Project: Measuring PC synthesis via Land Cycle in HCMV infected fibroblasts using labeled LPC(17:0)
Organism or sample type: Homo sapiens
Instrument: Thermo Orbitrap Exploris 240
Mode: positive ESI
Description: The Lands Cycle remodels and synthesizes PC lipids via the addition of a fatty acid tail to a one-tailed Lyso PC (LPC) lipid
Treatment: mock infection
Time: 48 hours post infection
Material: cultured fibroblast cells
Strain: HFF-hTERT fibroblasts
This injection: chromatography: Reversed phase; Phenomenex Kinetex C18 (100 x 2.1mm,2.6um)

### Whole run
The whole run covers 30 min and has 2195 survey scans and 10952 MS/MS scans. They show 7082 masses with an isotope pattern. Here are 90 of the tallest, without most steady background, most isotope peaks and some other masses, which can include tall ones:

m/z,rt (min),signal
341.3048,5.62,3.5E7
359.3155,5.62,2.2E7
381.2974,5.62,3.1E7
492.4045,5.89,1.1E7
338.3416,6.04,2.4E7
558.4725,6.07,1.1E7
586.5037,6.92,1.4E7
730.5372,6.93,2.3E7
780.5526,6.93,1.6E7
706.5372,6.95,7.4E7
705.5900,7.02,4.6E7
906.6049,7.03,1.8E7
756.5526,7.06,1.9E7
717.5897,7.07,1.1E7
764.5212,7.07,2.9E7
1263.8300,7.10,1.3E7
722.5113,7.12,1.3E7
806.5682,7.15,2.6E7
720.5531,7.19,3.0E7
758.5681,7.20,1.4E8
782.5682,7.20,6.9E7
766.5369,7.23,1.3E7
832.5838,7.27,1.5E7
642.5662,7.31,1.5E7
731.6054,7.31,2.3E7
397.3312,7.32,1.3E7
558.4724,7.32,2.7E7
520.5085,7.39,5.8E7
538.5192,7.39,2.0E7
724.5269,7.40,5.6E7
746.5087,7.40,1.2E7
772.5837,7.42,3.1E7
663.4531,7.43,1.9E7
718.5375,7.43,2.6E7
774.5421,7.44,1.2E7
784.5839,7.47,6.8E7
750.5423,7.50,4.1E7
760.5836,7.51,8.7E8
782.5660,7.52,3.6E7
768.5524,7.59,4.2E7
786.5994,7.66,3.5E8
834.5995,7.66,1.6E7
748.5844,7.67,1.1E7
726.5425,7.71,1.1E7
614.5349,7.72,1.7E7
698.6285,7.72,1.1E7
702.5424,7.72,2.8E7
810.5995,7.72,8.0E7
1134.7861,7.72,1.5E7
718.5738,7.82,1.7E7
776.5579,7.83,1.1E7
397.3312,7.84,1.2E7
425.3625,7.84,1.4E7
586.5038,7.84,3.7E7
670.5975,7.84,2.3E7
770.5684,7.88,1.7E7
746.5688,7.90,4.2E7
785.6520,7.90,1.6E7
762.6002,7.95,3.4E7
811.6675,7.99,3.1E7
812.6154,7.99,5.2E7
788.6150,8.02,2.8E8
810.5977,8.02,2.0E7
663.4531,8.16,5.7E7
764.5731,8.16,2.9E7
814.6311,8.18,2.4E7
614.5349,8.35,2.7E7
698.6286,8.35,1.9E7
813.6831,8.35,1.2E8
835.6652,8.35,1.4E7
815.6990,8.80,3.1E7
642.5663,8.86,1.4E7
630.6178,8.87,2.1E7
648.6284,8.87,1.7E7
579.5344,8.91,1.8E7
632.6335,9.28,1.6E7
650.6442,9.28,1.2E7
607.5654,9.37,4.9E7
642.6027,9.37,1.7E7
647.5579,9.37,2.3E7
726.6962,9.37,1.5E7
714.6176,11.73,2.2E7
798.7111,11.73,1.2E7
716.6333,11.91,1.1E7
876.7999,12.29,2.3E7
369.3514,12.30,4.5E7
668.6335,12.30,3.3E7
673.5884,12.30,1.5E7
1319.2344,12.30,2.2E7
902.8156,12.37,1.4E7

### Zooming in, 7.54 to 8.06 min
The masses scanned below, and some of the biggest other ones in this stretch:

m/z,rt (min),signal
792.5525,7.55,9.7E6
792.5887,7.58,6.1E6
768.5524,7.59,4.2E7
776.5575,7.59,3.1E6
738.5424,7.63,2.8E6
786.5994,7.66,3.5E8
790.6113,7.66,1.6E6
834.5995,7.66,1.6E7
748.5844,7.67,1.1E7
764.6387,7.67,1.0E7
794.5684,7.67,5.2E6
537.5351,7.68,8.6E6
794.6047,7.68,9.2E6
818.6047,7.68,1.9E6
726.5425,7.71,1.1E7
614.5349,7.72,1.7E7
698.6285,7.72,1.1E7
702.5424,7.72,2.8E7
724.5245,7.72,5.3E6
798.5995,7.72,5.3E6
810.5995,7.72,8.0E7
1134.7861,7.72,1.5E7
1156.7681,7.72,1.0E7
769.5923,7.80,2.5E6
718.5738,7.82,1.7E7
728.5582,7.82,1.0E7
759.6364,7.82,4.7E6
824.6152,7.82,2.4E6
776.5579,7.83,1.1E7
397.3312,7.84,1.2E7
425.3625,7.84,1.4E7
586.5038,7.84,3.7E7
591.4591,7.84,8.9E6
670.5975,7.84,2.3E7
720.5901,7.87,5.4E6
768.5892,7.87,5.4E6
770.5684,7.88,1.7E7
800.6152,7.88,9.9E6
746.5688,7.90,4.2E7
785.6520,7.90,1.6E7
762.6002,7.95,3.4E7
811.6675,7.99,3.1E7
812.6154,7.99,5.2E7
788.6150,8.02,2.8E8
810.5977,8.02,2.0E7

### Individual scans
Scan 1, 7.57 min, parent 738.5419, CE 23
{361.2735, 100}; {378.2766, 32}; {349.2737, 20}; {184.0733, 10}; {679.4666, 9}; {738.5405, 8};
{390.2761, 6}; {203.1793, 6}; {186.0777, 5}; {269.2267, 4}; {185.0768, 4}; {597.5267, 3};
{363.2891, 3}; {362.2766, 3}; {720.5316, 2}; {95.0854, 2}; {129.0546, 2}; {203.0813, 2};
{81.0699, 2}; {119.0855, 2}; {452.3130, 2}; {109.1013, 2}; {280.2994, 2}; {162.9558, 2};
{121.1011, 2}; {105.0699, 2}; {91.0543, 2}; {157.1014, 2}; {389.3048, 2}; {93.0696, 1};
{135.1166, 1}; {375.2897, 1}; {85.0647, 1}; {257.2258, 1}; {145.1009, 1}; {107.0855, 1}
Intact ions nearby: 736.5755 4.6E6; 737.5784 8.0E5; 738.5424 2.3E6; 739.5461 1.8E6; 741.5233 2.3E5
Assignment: Ion formula C42H77NO7P+; adduct and structure open. Confidence 1.00.
Assigned peaks:
184.0733: C5H15NO4P+
203.1793: C15H23+
269.2267: C20H29+
349.2737: C22H37O3+
361.2735: C23H37O3+
378.2766: C19H41NO4P+
390.2761: C20H41NO4P+
738.5405: C42H77NO7P+ (precursor)

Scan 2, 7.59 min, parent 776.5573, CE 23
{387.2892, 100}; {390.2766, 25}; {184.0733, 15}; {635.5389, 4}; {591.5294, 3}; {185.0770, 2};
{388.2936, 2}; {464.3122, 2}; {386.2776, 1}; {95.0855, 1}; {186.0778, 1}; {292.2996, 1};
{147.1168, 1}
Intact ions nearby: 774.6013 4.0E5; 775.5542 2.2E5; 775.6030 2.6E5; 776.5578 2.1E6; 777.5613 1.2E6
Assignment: Ion formula C45H79NO7P+; adduct and structure open. Confidence 1.00. Class: Glycerophospholipids.
Assigned peaks:
184.0733: C5H15NO4P+
387.2892: C25H39O3+
390.2766: C20H41NO4P+
635.5389: C43H71O3+

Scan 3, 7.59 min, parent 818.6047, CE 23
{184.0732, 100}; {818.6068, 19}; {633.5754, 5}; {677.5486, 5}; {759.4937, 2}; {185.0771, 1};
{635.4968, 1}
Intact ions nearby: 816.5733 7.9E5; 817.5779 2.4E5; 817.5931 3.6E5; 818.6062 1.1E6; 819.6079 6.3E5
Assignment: [M+H]+ of PC O-40:7, C48H84NO7P (rule-based lipid annotation).
Assigned peaks:
184.0732: C5H15NO4P+
818.6068: C48H85NO7P+ (precursor)

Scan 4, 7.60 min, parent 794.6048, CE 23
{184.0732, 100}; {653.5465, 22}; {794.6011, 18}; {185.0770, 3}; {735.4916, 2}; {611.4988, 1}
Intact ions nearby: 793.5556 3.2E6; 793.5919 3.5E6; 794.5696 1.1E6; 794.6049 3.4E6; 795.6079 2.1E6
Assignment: Lipid: PC O-38:5 (C46H84NO7P, [M+H]+).
Assigned peaks:
184.0732: C5H15NO4P+
653.5465: C36H78O7P+
794.6011: C46H85NO7P+ (precursor)

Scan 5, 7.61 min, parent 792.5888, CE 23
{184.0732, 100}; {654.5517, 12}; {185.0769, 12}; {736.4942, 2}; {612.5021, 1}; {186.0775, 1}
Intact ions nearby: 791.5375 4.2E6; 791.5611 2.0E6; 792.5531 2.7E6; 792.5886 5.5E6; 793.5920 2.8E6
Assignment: ether phosphatidylcholine; PC O-38:6; C46H82NO7P; [M+H]+.
Assigned peaks:
184.0732: C5H15NO4P+

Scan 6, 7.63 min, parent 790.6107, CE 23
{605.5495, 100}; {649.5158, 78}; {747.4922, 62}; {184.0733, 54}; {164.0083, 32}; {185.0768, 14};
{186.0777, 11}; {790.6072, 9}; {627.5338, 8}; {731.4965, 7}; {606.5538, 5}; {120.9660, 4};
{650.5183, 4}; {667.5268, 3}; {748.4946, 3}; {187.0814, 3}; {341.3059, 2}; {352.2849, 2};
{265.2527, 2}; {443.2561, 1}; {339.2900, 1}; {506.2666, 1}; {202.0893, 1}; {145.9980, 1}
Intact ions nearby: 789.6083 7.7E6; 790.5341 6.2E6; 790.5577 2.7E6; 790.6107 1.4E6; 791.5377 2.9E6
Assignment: A weak lead: PC 36:1, C44H86NO8P, [M+H]+. What was isolated is the M+2 isotope of that ion. Confidence 0.52. The spectrum may be mixed.

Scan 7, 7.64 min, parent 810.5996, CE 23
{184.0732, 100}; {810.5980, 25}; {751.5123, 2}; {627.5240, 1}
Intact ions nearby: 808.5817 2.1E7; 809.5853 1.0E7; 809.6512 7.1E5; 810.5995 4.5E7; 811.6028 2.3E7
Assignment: Lipid PC 38:4 (C46H84NO8P, [M+H]+); chains and positions are not fixed. Confidence 0.99.
Assigned peaks:
184.0732: C5H15NO4P+
810.5980: C46H85NO8P+ (precursor)

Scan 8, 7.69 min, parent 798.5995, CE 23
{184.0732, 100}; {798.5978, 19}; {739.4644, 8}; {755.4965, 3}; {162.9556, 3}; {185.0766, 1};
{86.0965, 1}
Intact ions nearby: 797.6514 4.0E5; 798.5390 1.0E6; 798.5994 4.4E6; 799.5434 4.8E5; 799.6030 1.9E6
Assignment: Ion formula C45H85NO8P+; adduct and structure open. Confidence 1.00. Class: Glycerophospholipids.
Assigned peaks:
184.0732: C5H15NO4P+
798.5978: C45H85NO8P+ (precursor)

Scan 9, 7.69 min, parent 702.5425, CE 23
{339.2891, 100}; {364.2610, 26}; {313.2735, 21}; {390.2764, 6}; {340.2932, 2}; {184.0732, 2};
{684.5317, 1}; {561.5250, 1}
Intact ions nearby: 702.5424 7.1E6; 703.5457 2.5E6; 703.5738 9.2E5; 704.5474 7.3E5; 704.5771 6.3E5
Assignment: Ion C39H77NO7P+, likely [M+H]+ of C39H76NO7P; structure open. Confidence 0.98. Class: Glycerophospholipids.
Assigned peaks:
313.2735: C19H37O3+
339.2891: C21H39O3+
364.2610: C18H39NO4P+
390.2764: C20H41NO4P+

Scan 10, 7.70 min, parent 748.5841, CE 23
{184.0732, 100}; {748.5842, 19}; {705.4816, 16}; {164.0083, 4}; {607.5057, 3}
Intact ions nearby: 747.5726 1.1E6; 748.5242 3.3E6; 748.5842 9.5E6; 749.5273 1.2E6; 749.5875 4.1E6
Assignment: Ion C41H83NO8P+, likely [M+H]+ of C41H82NO8P; structure open. Confidence 0.94. Class: Glycerophospholipids.
Assigned peaks:
184.0732: C5H15NO4P+
748.5842: C41H83NO8P+ (precursor)

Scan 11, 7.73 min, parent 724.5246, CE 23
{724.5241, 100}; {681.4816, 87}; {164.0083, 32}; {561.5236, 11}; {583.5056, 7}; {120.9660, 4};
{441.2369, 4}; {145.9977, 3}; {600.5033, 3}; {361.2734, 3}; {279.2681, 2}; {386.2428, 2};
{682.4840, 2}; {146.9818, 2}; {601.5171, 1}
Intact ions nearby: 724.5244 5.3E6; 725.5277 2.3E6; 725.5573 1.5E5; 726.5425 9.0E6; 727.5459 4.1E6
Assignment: Appears at about the same time as scan 9, and together they fit one molecule, C39H76NO7P, as [M+H]+ there and [M+Na]+ here. So this ion is probably C39H76NNaO7P+.
Assigned peaks:
164.0083: C2H8NNaO4P+
441.2369: C21H39NaO6P+
561.5236: C37H69O3+
583.5056: C37H68NaO3+
681.4816: C37H71NaO7P+ (C2H5N lost)
724.5241: C39H76NNaO7P+ (precursor)

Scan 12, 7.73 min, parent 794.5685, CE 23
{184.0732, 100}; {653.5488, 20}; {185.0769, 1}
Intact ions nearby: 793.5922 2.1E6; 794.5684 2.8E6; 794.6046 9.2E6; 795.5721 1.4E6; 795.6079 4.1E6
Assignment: Ion formula C45H81NO8P+; adduct and structure open. Confidence 0.98. Class: Glycerophospholipids.
Assigned peaks:
184.0732: C5H15NO4P+

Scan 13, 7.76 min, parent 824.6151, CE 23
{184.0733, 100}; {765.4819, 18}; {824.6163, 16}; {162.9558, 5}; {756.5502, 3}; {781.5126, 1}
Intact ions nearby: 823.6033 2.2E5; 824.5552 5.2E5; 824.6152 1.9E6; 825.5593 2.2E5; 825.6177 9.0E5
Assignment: Ion formula C47H87NO8P+; adduct and structure open. Confidence 0.99. Class: Glycerophospholipids.
Assigned peaks:
184.0733: C5H15NO4P+
824.6163: C47H87NO8P+ (precursor)

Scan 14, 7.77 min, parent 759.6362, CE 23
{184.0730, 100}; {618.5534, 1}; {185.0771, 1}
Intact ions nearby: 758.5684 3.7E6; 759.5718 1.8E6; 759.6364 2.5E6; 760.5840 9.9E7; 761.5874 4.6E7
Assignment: Lipid SM 38:1;O2 (C43H87N2O6P, [M+H]+); chains and positions are not fixed. Confidence 1.00.
Assigned peaks:
184.0730: C5H15NO4P+

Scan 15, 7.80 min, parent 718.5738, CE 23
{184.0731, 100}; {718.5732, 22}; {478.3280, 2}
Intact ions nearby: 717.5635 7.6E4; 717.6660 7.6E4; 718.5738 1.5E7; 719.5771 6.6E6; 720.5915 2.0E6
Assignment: Lipid PC O-32:1 (C40H80NO7P, [M+H]+); chains and positions are not fixed. Confidence 0.97.
Assigned peaks:
184.0731: C5H15NO4P+
718.5732: C40H81NO7P+ (precursor)

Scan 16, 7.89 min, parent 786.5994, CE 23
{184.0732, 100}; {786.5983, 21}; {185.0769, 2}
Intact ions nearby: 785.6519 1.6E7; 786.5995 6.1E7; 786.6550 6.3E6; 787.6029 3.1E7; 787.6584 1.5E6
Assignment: Tentative composition C44H85NO8P+. Confidence 0.84. Class: Glycerophospholipids.
Assigned peaks:
184.0732: C5H15NO4P+
786.5983: C44H85NO8P+ (precursor)

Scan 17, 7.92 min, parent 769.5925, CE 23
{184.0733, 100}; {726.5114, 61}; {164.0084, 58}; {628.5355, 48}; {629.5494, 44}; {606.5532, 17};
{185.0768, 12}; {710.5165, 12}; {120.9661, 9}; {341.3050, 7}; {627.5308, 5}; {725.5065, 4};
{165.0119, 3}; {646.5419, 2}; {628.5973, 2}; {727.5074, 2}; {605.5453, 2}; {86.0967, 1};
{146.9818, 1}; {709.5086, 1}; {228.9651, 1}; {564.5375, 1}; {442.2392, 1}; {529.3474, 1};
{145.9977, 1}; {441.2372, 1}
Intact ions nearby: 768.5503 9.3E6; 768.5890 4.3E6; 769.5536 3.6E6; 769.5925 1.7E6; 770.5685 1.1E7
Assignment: Probably PC O-36:4, C44H82NO7P, as [M+H]+. What was isolated is the M+1 isotope of that ion. Confidence 0.76. The spectrum may be mixed.

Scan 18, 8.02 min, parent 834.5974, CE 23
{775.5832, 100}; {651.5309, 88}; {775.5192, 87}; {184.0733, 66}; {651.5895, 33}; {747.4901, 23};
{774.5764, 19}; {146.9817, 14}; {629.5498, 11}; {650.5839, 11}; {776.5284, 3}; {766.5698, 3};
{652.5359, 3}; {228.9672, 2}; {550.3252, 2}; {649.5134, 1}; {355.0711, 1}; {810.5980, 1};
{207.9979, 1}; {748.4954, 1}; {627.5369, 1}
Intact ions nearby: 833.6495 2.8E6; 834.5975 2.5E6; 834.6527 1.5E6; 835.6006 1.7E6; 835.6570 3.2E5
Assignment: Lipid PC 38:3 (C46H86NO8P, [M+Na]+); chains and positions are not fixed. This ion alone may not settle the call. Confidence 0.92.
Assigned peaks:
146.9817: C2H5NaO4P+
651.5895: C39H80NaO5+
774.5764: C44H82NNaO6P+ (C2H4O2 lost)
775.5832: C44H83NNaO6P+•

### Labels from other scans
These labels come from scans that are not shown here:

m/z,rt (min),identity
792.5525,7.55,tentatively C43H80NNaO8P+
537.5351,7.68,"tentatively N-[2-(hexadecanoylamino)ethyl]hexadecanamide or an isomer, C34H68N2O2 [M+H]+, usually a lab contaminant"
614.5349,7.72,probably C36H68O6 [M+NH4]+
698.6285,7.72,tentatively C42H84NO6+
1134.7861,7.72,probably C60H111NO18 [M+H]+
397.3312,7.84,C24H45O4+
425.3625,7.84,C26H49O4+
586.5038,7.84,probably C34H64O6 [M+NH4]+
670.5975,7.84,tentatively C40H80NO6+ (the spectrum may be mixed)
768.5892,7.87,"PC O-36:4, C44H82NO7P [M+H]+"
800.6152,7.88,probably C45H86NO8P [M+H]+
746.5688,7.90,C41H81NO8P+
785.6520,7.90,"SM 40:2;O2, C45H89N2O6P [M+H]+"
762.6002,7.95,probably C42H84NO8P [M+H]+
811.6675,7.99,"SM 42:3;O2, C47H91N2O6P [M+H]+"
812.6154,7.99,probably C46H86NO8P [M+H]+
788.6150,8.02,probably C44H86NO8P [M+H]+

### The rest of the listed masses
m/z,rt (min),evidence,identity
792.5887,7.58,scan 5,"PC O-38:6, C46H82NO7P [M+H]+"
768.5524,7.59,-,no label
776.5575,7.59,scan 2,C45H79NO7P+
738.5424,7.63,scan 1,C42H77NO7P+
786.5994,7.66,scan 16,tentatively C44H85NO8P+
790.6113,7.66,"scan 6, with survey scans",probably an isotope peak of 786.5994
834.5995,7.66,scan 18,"likely PC 38:3, C46H86NO8P [M+Na]+"
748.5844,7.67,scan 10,probably C41H82NO8P [M+H]+
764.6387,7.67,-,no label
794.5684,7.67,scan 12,C45H81NO8P+
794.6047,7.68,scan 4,"PC O-38:5, C46H84NO7P [M+H]+"
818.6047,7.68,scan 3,"PC O-40:7, C48H84NO7P [M+H]+"
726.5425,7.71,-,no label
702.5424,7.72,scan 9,probably C39H76NO7P [M+H]+
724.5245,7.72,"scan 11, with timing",probably [M+Na]+ of the molecule that gives 702.5424 (C39H76NO7P)
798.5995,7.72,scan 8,C45H85NO8P+
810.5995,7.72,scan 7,"PC 38:4, C46H84NO8P [M+H]+"
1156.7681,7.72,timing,probably [M+Na]+ of the molecule that gives 1134.7861 (C60H111NO18)
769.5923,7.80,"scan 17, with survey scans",probably an isotope peak of 768.5892
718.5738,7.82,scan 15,"PC O-32:1, C40H80NO7P [M+H]+"
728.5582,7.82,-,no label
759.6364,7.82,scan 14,"SM 38:1;O2, C43H87N2O6P [M+H]+"
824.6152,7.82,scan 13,C47H87NO8P+
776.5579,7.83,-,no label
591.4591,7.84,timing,probably [M+Na]+ of the molecule that gives 586.5038 (C34H64O6)
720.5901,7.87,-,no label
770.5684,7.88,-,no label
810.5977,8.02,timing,probably [M+Na]+ of the molecule that gives 788.6150 (C44H86NO8P)

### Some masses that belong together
- At 7.72 min, 2 masses probably come from one molecule, C39H76NO7P: 702.5424 [M+H]+ and 724.5245 [M+Na]+.
- At 7.72 min, 2 masses probably come from one molecule, C60H111NO18: 1134.7861 [M+H]+ and 1156.7681 [M+Na]+.
- At 7.84 min, 2 masses probably come from one molecule, C34H64O6: 586.5038 [M+NH4]+ and 591.4591 [M+Na]+.
- At 8.02 min, 2 masses probably come from one molecule, C44H86NO8P: 788.6150 [M+H]+ and 810.5977 [M+Na]+.